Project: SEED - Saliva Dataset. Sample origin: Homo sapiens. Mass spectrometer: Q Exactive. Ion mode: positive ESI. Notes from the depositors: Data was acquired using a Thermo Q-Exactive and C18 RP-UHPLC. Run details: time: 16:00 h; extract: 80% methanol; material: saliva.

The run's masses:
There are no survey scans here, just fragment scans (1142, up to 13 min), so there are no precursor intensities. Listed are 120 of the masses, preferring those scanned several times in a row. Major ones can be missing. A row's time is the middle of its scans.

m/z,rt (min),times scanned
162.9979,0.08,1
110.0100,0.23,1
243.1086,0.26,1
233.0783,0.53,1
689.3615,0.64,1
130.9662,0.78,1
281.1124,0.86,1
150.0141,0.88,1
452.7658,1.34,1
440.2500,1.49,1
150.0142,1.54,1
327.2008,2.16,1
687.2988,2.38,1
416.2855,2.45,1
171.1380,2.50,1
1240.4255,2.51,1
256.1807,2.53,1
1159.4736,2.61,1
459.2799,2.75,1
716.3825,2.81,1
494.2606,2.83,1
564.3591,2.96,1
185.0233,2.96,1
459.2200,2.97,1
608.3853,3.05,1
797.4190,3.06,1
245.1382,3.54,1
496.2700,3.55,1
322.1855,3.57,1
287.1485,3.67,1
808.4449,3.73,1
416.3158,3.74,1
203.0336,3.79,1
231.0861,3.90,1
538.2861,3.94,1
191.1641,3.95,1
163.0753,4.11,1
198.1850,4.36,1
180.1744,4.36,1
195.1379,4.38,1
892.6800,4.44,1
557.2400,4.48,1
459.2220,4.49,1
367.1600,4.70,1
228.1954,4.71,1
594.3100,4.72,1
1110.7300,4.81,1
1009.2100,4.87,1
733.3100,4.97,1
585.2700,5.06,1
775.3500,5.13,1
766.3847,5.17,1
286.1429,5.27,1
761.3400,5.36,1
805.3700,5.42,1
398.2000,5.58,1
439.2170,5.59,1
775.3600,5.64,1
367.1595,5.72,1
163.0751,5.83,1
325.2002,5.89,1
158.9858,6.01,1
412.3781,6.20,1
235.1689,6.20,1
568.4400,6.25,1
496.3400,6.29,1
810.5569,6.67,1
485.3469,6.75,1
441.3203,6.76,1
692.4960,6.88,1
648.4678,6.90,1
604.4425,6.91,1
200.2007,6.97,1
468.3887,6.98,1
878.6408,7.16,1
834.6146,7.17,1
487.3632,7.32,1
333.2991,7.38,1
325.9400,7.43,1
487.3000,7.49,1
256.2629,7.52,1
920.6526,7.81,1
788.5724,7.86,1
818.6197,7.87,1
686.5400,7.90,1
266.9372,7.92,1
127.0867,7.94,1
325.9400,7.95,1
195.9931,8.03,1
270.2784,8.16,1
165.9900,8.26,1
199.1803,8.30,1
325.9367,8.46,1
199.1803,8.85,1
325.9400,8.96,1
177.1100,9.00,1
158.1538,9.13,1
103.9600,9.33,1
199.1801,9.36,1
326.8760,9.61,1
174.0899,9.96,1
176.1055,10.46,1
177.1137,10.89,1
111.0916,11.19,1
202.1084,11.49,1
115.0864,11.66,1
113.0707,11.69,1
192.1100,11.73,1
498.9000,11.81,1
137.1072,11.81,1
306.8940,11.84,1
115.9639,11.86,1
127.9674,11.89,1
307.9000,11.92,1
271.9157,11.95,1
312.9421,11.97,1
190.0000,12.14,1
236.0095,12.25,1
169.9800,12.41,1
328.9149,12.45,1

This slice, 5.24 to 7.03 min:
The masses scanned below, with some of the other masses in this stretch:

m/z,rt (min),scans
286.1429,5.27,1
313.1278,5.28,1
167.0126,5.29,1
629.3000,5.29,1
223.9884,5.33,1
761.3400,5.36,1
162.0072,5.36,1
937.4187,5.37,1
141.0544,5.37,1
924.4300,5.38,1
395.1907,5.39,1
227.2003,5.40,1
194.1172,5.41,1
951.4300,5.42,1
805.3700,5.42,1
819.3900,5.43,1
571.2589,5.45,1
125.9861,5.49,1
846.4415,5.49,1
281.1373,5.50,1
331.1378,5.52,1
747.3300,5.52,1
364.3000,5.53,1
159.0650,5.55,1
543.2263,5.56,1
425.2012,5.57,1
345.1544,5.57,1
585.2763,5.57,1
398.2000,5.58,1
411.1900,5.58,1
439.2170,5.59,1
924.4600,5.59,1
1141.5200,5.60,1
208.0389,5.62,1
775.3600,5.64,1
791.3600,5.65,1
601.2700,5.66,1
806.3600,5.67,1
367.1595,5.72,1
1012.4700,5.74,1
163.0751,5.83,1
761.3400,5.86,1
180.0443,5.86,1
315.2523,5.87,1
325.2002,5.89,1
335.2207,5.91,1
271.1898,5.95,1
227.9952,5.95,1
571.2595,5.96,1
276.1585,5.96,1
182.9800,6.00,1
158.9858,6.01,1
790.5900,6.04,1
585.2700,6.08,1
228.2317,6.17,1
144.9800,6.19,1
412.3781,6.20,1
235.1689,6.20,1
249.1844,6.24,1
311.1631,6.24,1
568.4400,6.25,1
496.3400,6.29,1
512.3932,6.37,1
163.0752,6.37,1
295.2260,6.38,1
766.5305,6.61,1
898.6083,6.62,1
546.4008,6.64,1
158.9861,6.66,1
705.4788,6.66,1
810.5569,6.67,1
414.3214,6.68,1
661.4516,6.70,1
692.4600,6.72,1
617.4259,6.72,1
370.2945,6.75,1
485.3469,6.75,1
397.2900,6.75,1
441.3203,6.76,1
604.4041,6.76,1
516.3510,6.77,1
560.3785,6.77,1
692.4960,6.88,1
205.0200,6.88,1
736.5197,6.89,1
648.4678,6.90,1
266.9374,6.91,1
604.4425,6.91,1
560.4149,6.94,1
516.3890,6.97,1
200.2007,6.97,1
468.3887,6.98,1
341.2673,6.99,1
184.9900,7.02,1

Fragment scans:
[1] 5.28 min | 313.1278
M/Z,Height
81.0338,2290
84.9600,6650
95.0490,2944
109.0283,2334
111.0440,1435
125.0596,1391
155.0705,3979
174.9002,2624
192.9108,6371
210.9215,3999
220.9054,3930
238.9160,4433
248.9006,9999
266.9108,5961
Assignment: Low-mass fragments fit 155.0705 C8H11O3+, 81.0338 C5H5O+.

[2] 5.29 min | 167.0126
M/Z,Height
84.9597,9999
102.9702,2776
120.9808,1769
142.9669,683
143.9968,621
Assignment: Reads as inorganic or metal-containing ion.

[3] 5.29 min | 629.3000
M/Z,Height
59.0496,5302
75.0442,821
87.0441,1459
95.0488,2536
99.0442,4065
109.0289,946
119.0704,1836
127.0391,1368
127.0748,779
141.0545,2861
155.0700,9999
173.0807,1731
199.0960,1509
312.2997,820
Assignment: Low-mass fragments fit 119.0704 C5H11O3+, 109.0289 C6H5O2+, 87.0441 C4H7O2+, 75.0442 C3H7O2+, 59.0496 C3H7O+.

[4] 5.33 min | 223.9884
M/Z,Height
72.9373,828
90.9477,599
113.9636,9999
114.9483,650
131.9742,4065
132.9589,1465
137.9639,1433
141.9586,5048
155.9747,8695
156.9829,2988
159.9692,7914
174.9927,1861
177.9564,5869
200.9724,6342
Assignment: Reads as inorganic or metal-containing ion.

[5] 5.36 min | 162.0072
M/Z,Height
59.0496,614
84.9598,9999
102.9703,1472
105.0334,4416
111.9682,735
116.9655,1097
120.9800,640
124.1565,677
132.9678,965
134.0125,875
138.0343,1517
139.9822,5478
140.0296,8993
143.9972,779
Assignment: Reads as inorganic or metal-containing ion.

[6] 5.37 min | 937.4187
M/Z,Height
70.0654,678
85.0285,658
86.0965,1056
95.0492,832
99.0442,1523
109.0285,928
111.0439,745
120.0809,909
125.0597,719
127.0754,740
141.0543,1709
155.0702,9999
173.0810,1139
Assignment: Low-mass fragments fit 120.0809 C8H10N+, 86.0965 C5H12N+, 85.0285 C4H5O2+, 70.0654 C4H8N+.

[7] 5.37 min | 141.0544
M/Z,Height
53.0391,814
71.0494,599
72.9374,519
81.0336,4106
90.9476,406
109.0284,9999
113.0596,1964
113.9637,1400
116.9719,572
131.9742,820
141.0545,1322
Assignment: Ion C7H9O3+, likely [M+H]+ of C7H8O3; structure open.
Fragment ions: 53.0391: C4H5+; 71.0494: C4H7O+; 81.0336: C5H5O+; 109.0284: C6H5O2+; 113.0596: C6H9O2+; 141.0545: precursor

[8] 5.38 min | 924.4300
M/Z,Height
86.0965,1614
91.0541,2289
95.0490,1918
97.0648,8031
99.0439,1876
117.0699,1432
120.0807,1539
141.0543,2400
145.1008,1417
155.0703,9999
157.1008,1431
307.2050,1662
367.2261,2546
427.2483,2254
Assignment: Low-mass fragments fit 157.1008 C12H13+, 145.1008 C11H13+, 120.0807 C8H10N+, 117.0699 C9H9+, 91.0541 C7H7+, 86.0965 C5H12N+. Commonly read as 120.0807 (phenylalanine immonium), 91.0541 (benzyl or tropylium), 86.0965 (leucine or isoleucine immonium), though other structures fit.

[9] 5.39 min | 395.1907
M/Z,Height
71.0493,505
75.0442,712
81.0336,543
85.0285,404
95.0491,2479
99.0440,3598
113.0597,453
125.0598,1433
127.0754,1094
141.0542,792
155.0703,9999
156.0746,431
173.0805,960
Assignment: Ion C17H31O10+, likely [M+H]+ of C17H30O10; structure open.
Fragment ions: 71.0493: C4H7O+; 75.0442: C3H7O2+; 81.0336: C5H5O+; 85.0285: C4H5O2+; 95.0491: C6H7O+; 99.0440: C5H7O2+; 113.0597: C6H9O2+; 125.0598: C7H9O2+; 127.0754: C7H11O2+; 141.0542: C7H9O3+; 155.0703: C8H11O3+; 173.0805: C8H13O4+
Possible structures for C17H30O10 [M+H]+ (probability): COCC1OC(OC2C3COC(O3)C(OC)C2OC)C(OC)C(OC)C1O (in silico), p=10%; COCC1OC(OC2C3COC(O3)C(O)C2OC)C(OC)C(OC)C1OC (in silico), p=3%; COCC1OC(OC2C=C(OC)C(O)OC2CO)C(OC)C(OC)C1OC, p=3%; COCC1OC(OC2C3COC(O3)C(OC)C2OC)C(O)C(OC)C1OC (in silico), p=3%; other, p=81%

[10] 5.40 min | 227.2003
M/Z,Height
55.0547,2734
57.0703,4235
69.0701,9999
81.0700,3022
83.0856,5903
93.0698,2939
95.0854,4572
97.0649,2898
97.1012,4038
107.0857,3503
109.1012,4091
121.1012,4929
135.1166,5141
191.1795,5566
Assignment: Ion formula C14H27O2+; adduct and structure open.
Fragment ions: 55.0547: C4H7+; 57.0703: C4H9+; 69.0701: C5H9+; 81.0700: C6H9+; 83.0856: C6H11+; 93.0698: C7H9+; 95.0854: C7H11+; 97.0649: C6H9O+; 97.1012: C7H13+; 107.0857: C8H11+; 109.1012: C8H13+; 121.1012: C9H13+; 191.1795: C14H23+

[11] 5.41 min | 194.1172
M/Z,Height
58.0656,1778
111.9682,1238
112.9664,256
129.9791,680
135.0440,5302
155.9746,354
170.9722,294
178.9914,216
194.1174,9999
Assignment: Ion C11H16NO2+, likely [M+H]+ of C11H15NO2; structure open. A better scan would help confirm this.
Fragment ions: 58.0656: C3H8N+; 135.0440: C8H7O2+; 194.1174: precursor

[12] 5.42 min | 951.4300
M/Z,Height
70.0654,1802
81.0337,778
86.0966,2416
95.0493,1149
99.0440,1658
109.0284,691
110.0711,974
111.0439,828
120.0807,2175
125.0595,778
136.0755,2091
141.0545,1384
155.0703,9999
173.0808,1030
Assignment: Low-mass fragments fit 120.0807 C8H10N+, 86.0966 C5H12N+, 70.0654 C4H8N+. Commonly read as 120.0807 (phenylalanine immonium), 86.0966 (leucine or isoleucine immonium), 70.0654 (proline immonium), though other structures fit.

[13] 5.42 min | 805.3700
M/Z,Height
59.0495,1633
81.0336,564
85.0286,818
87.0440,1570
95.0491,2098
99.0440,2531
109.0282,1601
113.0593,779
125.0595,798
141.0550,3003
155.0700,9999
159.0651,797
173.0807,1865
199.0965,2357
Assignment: Low-mass fragments fit 141.0550 C7H9O3+, 87.0440 C4H7O2+, 85.0286 C4H5O2+, 59.0495 C3H7O+.

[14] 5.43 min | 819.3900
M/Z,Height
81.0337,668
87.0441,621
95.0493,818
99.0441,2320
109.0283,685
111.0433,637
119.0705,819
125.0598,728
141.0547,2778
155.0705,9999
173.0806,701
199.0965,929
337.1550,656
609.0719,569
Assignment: Low-mass fragments fit 119.0705 C5H11O3+, 87.0441 C4H7O2+.

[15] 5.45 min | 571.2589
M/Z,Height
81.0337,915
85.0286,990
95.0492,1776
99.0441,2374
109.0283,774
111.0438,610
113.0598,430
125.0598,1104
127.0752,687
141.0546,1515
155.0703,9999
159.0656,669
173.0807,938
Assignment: Best ion formula, uncertain: C24H43O15+.
Fragment ions: 81.0337: C5H5O+; 85.0286: C4H5O2+; 95.0492: C6H7O+; 99.0441: C5H7O2+; 109.0283: C6H5O2+; 111.0438: C6H7O2+; 113.0598: C6H9O2+; 125.0598: C7H9O2+; 127.0752: C7H11O2+; 141.0546: C7H9O3+; 155.0703: C8H11O3+; 159.0656: C7H11O4+; 173.0807: C8H13O4+

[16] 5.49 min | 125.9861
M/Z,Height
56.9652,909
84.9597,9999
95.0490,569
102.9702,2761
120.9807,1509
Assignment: Probably not a sample metabolite as such: calcium adduct ion, CaC3H4NO2+.

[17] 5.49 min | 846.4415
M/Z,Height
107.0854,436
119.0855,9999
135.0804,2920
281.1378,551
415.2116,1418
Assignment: Best ion formula, uncertain: C48H64NO12+. Another ion of the same compound would help confirm this.
Fragment ions: 107.0854: C8H11+; 119.0855: C9H11+; 135.0804: C9H11O+; 281.1378: C15H21O5+; 415.2116: C24H31O6+

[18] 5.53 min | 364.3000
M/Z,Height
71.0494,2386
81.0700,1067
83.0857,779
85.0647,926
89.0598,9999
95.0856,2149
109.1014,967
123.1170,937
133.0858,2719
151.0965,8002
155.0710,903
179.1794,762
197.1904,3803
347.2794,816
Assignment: Low-mass fragments fit 155.0710 C8H11O3+, 123.1170 C9H15+, 109.1014 C8H13+, 95.0856 C7H11+, 89.0598 C4H9O2+, 83.0857 C6H11+, 81.0700 C6H9+, 71.0494 C4H7O+. Commonly read as 89.0598 (polyethylene glycol unit), though other structures fit.

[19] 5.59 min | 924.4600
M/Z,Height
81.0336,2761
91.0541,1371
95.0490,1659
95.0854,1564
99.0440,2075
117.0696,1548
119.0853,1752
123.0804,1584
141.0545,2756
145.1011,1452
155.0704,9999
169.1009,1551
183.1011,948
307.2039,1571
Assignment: Low-mass fragments fit 169.1009 C13H13+, 145.1011 C11H13+, 119.0853 C9H11+, 117.0696 C9H9+, 95.0854 C7H11+, 91.0541 C7H7+.

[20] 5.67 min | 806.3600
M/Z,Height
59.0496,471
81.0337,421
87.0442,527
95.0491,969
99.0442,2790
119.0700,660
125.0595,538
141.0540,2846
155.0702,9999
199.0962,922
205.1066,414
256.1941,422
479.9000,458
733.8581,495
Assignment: Low-mass fragments fit 119.0700 C5H11O3+, 87.0442 C4H7O2+.

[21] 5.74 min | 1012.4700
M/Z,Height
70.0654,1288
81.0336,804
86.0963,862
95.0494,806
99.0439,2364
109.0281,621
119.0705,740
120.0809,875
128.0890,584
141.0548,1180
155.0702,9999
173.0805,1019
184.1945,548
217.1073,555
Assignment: Low-mass fragments fit 120.0809 C8H10N+, 119.0705 C5H11O3+, 95.0494 C6H7O+, 86.0963 C5H12N+, 70.0654 C4H8N+.

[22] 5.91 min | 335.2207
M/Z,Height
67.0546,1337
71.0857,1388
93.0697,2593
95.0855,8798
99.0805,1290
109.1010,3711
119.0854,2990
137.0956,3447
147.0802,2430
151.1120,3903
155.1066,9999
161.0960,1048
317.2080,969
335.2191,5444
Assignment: Ion formula C20H31O4+; adduct and structure open.
Fragment ions: 67.0546: C5H7+; 71.0857: C5H11+; 93.0697: C7H9+; 95.0855: C7H11+; 99.0805: C6H11O+; 109.1010: C8H13+; 119.0854: C9H11+; 137.0956: C9H13O+; 147.0802: C10H11O+; 151.1120: C10H15O+; 155.1066: C9H15O2+; 161.0960: C11H13O+; 335.2191: precursor

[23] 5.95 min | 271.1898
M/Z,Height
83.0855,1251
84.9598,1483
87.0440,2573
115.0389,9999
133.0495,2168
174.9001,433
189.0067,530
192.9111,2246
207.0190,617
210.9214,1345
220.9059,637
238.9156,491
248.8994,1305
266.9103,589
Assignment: Ion C15H27O4+, likely [M+H]+ of C15H26O4; structure open.
Fragment ions: 83.0855: C6H11+; 87.0440: C4H7O2+; 115.0389: C5H7O3+; 133.0495: C5H9O4+
Possible structures for C15H26O4 [M+H]+ (probability): CC1CCC(C(C)C)C(OC(=O)CCCC(=O)O)C1, p=13%; CCC(=O)OCC(=O)OC(C)C1CCCC(C)(C)C1, p=3%; other, p=84%

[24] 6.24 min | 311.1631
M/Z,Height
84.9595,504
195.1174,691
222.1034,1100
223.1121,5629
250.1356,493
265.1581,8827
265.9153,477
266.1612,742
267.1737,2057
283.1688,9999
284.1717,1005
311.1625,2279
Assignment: Ion formula C20H23O3+; adduct and structure open.
Fragment ions: 195.1174: C15H15+; 222.1034: C16H14O+•; 223.1121: C16H15O+; 265.1581: C19H21O+; 267.1737: C19H23O+; 283.1688: C19H23O2+; 311.1625: precursor

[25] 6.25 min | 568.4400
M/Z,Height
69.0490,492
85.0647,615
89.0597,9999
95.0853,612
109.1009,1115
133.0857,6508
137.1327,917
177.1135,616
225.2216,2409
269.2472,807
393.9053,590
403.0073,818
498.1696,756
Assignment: Best ion formula, uncertain: C29H62NO9+. Another ion of the same compound would help confirm this.
Fragment ions: 85.0647: C5H9O+; 89.0597: C4H9O2+; 95.0853: C7H11+; 109.1009: C8H13+; 133.0857: C6H13O3+; 137.1327: C10H17+; 225.2216: C15H29O+; 269.2472: C17H33O2+

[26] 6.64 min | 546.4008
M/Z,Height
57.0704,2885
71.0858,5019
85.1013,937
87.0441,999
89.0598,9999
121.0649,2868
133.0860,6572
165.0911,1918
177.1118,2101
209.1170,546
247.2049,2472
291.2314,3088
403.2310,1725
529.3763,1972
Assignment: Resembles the [M+NH4]+ spectrum of Nonoxynol-9 (CCCCCCCCCc1ccc(OCCOCCOCCOCCOCCOCCOCCOCCOCCO)cc1, m/z 634.4525); the precursor differs by -C4H8O2. That gives C29H52O8 ([M+NH4]+). The link is tentative.
Fragment ions: 57.0704: C4H9+; 71.0858: C5H11+; 85.1013: C6H13+; 87.0441: C4H7O2+; 121.0649: C8H9O+; 165.0911: C10H13O2+; 209.1170: C12H17O3+; 247.2049: C17H27O+; 291.2314: C19H31O2+; 403.2310: C20H35O8+; 529.3763: C29H53O8+

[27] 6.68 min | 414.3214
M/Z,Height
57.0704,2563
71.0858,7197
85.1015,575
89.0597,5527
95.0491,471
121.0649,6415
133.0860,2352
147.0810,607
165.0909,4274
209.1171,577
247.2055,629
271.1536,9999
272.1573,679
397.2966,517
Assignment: Ion C23H44NO5+, likely [M+NH4]+ of C23H40O5; structure open.
Fragment ions: 57.0704: C4H9+; 71.0858: C5H11+; 85.1015: C6H13+; 95.0491: C6H7O+; 121.0649: C8H9O+; 147.0810: C10H11O+; 165.0909: C10H13O2+; 209.1171: C12H17O3+; 271.1536: C14H23O5+; 397.2966: C23H41O5+

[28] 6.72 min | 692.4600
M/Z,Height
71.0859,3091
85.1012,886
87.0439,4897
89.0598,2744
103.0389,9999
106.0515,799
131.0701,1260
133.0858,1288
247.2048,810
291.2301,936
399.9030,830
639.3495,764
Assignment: [M+NH4]+ of C35H62O12; a weak lead is CCCCCCCCCc1ccc(OCCOCCOCCOCCOCCOCCOCCOCCOCCOCC(=O)O)cc1 or something close to it.
Fragment ions: 71.0859: C5H11+; 85.1012: C6H13+; 87.0439: C4H7O2+; 89.0598: C4H9O2+; 103.0389: C4H7O3+; 131.0701: C6H11O3+; 133.0858: C6H13O3+; 247.2048: C17H27O+; 291.2301: C19H31O2+
Possible structures for C35H62O12 [M+NH4]+ (probability): CCCCCCCCCc1ccc(OCCOCCOCCOCCOCCOCCOCCOCCOCCOCC(=O)O)cc1, p=42%; CCC(C)CCC(CC)c1ccc(OCCOCCOCCOCCOCCOCCOCCOCCOCCOCC(=O)O)cc1, p=6%; other, p=52%

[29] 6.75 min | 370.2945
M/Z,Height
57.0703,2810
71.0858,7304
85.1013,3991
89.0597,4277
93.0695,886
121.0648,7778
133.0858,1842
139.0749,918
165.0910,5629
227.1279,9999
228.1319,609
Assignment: Ion C21H40NO4+, likely [M+NH4]+ of C21H36O4; structure open.
Fragment ions: 57.0703: C4H9+; 71.0858: C5H11+; 85.1013: C6H13+; 93.0695: C7H9+; 121.0648: C8H9O+; 139.0749: C8H11O2+; 165.0910: C10H13O2+; 227.1279: C12H19O4+

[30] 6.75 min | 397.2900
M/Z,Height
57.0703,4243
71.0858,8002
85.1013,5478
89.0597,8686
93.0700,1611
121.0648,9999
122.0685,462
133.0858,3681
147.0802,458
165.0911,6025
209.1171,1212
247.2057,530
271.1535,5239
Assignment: Low-mass fragments fit 93.0700 C7H9+, 89.0597 C4H9O2+, 85.1013 C6H13+, 71.0858 C5H11+, 57.0703 C4H9+. Commonly read as 89.0597 (polyethylene glycol unit), though other structures fit.

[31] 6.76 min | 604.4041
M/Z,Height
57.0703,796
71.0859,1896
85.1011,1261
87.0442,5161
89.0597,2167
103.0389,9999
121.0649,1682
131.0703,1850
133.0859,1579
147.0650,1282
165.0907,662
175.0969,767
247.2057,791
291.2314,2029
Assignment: [M+NH4]+ of C31H54O10; a weak lead is CCCCCCCCCc1ccc(OCCOCCOCCOCCOCCOCCOCCOCC(=O)O)cc1 or something close to it. Likely class: Phenol ethers.
Fragment ions: 57.0703: C4H9+; 71.0859: C5H11+; 85.1011: C6H13+; 87.0442: C4H7O2+; 89.0597: C4H9O2+; 103.0389: C4H7O3+; 121.0649: C8H9O+; 131.0703: C6H11O3+; 133.0859: C6H13O3+; 147.0650: C6H11O4+; 165.0907: C10H13O2+; 175.0969: C8H15O4+; 247.2057: C17H27O+; 291.2314: C19H31O2+
Possible structures for C31H54O10 [M+NH4]+ (probability): CCCCCCCCCc1ccc(OCCOCCOCCOCCOCCOCCOCCOCC(=O)O)cc1, p=39%; CCC(C)CCC(CC)c1ccc(OCCOCCOCCOCCOCCOCCOCCOCC(=O)O)cc1, p=5%; CCCCCCC(C)(C)c1ccc(OCCOCCOCCOCCOCCOCCOCCOCC(=O)O)cc1 (in silico), p=3%; other, p=53%

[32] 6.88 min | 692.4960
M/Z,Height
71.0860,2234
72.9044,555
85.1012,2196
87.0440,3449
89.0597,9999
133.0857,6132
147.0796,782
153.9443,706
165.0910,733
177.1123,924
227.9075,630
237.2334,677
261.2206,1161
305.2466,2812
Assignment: Ion C36H70NO11+, likely [M+NH4]+ of C36H66O11; structure open.
Fragment ions: 71.0860: C5H11+; 85.1012: C6H13+; 87.0440: C4H7O2+; 89.0597: C4H9O2+; 133.0857: C6H13O3+; 147.0796: C10H11O+; 165.0910: C10H13O2+; 177.1123: C8H17O4+; 261.2206: C18H29O+; 305.2466: C20H33O2+
Possible structures for C36H66O11 [M+NH4]+ (probability): CCCCCCCCCCc1ccc(OCCOCCOCCOCCOCCOCCOCCOCCOCCOCCO)cc1 (in silico), p=11%; CCCCCCCCCCc1ccccc1OCCOCCOCCOCCOCCOCCOCCOCCOCCOCCO, p=7%; other, p=82%

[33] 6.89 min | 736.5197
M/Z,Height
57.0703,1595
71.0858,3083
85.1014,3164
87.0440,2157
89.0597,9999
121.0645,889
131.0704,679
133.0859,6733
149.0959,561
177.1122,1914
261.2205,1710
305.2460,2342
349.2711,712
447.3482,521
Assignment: Ion C38H74NO12+, likely [M+NH4]+ of C38H70O12; structure open. Likely class: Phenol ethers.
Fragment ions: 57.0703: C4H9+; 71.0858: C5H11+; 85.1014: C6H13+; 87.0440: C4H7O2+; 89.0597: C4H9O2+; 121.0645: C8H9O+; 131.0704: C6H11O3+; 133.0859: C6H13O3+; 149.0959: C10H13O+; 177.1122: C8H17O4+; 261.2205: C18H29O+; 305.2460: C20H33O2+
Possible structures for C38H70O12 [M+NH4]+ (probability): CCCCCCCCCCc1ccc(OCCOCCOCCOCCOCCOCCOCCOCCOCCOCCOCCO)cc1 (in silico), p=16%; other, p=84%

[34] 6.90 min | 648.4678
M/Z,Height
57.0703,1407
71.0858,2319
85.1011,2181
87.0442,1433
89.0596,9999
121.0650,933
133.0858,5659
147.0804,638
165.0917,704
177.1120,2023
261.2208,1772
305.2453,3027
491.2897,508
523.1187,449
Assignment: Ion C34H66NO10+, likely [M+NH4]+ of C34H62O10; structure open. Likely class: Phenol ethers.
Fragment ions: 57.0703: C4H9+; 71.0858: C5H11+; 85.1011: C6H13+; 87.0442: C4H7O2+; 121.0650: C8H9O+; 147.0804: C10H11O+; 165.0917: C10H13O2+; 261.2208: C18H29O+
Possible structures for C34H62O10 [M+NH4]+ (probability): CCCCCCCCCCc1ccc(OCCOCCOCCOCCOCCOCCOCCOCCOCCO)cc1 (in silico), p=15%; CCCCCCCCCc1ccc(OCCOCCCOCCOCCOCCOCCOCCOCCOCCO)cc1 (in silico), p=3%; other, p=82%

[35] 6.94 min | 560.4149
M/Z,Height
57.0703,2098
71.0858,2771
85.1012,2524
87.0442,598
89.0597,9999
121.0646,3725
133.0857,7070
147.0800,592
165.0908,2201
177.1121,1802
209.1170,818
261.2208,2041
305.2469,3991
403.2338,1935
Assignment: Ion C30H58NO8+, likely [M+NH4]+ of C30H54O8; structure open.
Fragment ions: 57.0703: C4H9+; 71.0858: C5H11+; 85.1012: C6H13+; 87.0442: C4H7O2+; 121.0646: C8H9O+; 147.0800: C10H11O+; 165.0908: C10H13O2+; 209.1170: C12H17O3+; 261.2208: C18H29O+; 305.2469: C20H33O2+; 403.2338: C20H35O8+

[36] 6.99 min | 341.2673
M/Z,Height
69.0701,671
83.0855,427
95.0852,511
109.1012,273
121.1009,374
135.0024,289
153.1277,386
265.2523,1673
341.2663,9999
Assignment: Ion formula C20H37O4+; adduct and structure open.
Fragment ions: 69.0701: C5H9+; 83.0855: C6H11+; 95.0852: C7H11+; 109.1012: C8H13+; 121.1009: C9H13+; 153.1277: C10H17O+; 265.2523: C18H33O+; 341.2663: precursor

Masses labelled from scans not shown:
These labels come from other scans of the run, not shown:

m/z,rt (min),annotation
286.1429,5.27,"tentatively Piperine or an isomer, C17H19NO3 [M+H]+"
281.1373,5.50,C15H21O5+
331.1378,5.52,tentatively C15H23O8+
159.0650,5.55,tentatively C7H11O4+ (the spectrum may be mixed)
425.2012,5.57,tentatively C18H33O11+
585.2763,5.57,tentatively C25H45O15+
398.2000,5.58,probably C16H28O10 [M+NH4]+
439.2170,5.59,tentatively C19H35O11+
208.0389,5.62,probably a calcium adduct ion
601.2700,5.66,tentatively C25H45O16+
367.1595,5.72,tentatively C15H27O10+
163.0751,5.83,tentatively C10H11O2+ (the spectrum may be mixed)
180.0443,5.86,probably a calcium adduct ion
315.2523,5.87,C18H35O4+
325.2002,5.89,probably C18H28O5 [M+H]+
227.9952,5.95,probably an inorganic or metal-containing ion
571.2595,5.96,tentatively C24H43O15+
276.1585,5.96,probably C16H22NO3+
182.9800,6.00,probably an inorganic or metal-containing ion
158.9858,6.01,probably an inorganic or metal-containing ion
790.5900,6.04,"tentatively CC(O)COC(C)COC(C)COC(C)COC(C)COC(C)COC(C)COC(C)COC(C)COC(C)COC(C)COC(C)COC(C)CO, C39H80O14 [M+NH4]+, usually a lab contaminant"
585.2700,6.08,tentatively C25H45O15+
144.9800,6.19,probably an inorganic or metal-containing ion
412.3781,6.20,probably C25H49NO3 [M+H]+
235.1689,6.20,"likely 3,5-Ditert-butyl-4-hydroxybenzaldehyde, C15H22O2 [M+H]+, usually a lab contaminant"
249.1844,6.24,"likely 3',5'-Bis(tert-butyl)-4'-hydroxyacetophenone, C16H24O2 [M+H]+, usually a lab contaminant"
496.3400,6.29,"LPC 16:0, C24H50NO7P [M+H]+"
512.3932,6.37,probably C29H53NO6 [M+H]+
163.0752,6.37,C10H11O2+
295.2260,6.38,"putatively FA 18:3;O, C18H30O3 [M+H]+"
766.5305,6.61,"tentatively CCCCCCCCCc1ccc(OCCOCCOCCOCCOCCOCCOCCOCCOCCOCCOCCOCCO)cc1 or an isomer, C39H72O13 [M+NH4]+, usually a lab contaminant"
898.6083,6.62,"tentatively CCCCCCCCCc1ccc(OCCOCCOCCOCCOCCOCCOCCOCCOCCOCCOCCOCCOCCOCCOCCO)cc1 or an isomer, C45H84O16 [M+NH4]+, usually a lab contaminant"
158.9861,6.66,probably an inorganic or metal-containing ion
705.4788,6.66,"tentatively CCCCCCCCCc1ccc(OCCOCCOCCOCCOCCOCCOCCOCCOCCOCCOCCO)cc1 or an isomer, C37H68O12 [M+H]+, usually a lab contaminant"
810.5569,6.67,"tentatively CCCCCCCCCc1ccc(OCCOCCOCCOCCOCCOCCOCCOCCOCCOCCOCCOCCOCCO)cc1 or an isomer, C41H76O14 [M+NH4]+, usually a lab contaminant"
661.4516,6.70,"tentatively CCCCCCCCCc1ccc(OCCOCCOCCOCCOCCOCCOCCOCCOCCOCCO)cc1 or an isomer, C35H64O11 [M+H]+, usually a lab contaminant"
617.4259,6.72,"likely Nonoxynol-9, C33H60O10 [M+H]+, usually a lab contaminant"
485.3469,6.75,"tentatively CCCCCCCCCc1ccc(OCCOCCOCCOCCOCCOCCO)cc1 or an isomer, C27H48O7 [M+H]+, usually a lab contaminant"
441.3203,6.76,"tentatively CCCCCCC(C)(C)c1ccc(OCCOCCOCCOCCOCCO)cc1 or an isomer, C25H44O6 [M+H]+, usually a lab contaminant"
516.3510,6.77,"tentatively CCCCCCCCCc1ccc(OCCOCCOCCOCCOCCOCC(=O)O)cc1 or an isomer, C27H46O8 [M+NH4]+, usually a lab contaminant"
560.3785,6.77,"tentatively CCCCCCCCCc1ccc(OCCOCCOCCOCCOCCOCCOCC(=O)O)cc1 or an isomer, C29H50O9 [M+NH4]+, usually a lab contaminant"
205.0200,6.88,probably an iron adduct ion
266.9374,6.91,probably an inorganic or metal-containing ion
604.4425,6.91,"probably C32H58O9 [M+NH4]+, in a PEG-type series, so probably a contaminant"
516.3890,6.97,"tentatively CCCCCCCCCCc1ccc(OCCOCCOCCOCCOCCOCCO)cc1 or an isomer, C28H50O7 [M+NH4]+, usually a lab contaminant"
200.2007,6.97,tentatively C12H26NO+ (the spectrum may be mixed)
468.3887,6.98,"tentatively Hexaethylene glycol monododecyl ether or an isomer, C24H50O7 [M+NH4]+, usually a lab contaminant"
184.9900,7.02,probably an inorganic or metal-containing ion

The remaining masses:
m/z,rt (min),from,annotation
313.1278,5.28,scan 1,unknown
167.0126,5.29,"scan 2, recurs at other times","probably an inorganic or metal-containing ion (perhaps background, or a peak's tail)"
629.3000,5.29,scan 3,unknown
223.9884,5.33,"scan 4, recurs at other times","probably an inorganic or metal-containing ion (perhaps background, or a peak's tail)"
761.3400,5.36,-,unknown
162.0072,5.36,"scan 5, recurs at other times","probably an inorganic or metal-containing ion (perhaps background, or a peak's tail)"
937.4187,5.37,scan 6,unknown
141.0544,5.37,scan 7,probably C7H8O3 [M+H]+
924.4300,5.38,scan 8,unknown
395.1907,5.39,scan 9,probably C17H30O10 [M+H]+
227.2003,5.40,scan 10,C14H27O2+
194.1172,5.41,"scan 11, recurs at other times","probably C11H15NO2 [M+H]+ (perhaps background, or a peak's tail)"
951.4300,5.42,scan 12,unknown
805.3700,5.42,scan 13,unknown
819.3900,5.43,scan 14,unknown
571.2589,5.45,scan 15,tentatively C24H43O15+
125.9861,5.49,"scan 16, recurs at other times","probably a calcium adduct ion (perhaps background, or a peak's tail)"
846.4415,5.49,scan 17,tentatively C48H64NO12+
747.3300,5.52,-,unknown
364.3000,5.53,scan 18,unknown
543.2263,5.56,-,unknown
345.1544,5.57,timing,probably [M+H-2H2O]+ of the molecule that gives 398.2000 (C16H28O10)
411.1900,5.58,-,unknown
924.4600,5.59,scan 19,unknown
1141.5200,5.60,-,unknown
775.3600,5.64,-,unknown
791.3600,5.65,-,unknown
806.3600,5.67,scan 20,unknown
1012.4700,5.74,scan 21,unknown
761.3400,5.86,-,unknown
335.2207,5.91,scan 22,C20H31O4+
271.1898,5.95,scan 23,probably C15H26O4 [M+H]+
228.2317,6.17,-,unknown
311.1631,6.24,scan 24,C20H23O3+
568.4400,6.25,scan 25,tentatively C29H62NO9+
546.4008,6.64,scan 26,"probably C29H52O8 [M+NH4]+, in a PEG-type series, so probably a contaminant"
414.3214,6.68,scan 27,"probably C23H40O5 [M+NH4]+, in a PEG-type series, so probably a contaminant"
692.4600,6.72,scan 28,"tentatively CCCCCCCCCc1ccc(OCCOCCOCCOCCOCCOCCOCCOCCOCCOCC(=O)O)cc1 or an isomer, C35H62O12 [M+NH4]+, usually a lab contaminant"
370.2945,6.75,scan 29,"probably C21H36O4 [M+NH4]+, in a PEG-type series, so probably a contaminant"
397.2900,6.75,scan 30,unknown
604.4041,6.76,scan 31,"tentatively CCCCCCCCCc1ccc(OCCOCCOCCOCCOCCOCCOCCOCC(=O)O)cc1 or an isomer, C31H54O10 [M+NH4]+, usually a lab contaminant"
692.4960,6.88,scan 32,"probably C36H66O11 [M+NH4]+, in a PEG-type series, so probably a contaminant"
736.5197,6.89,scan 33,"probably C38H70O12 [M+NH4]+, in a PEG-type series, so probably a contaminant"
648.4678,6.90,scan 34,"probably C34H62O10 [M+NH4]+, in a PEG-type series, so probably a contaminant"
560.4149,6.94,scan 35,"probably C30H54O8 [M+NH4]+, in a PEG-type series, so probably a contaminant"
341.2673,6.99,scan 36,C20H37O4+

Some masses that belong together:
- At 5.58 min, 2 masses probably come from one molecule, C16H28O10: 398.2000 [M+NH4]+ and 345.1544 [M+H-2H2O]+.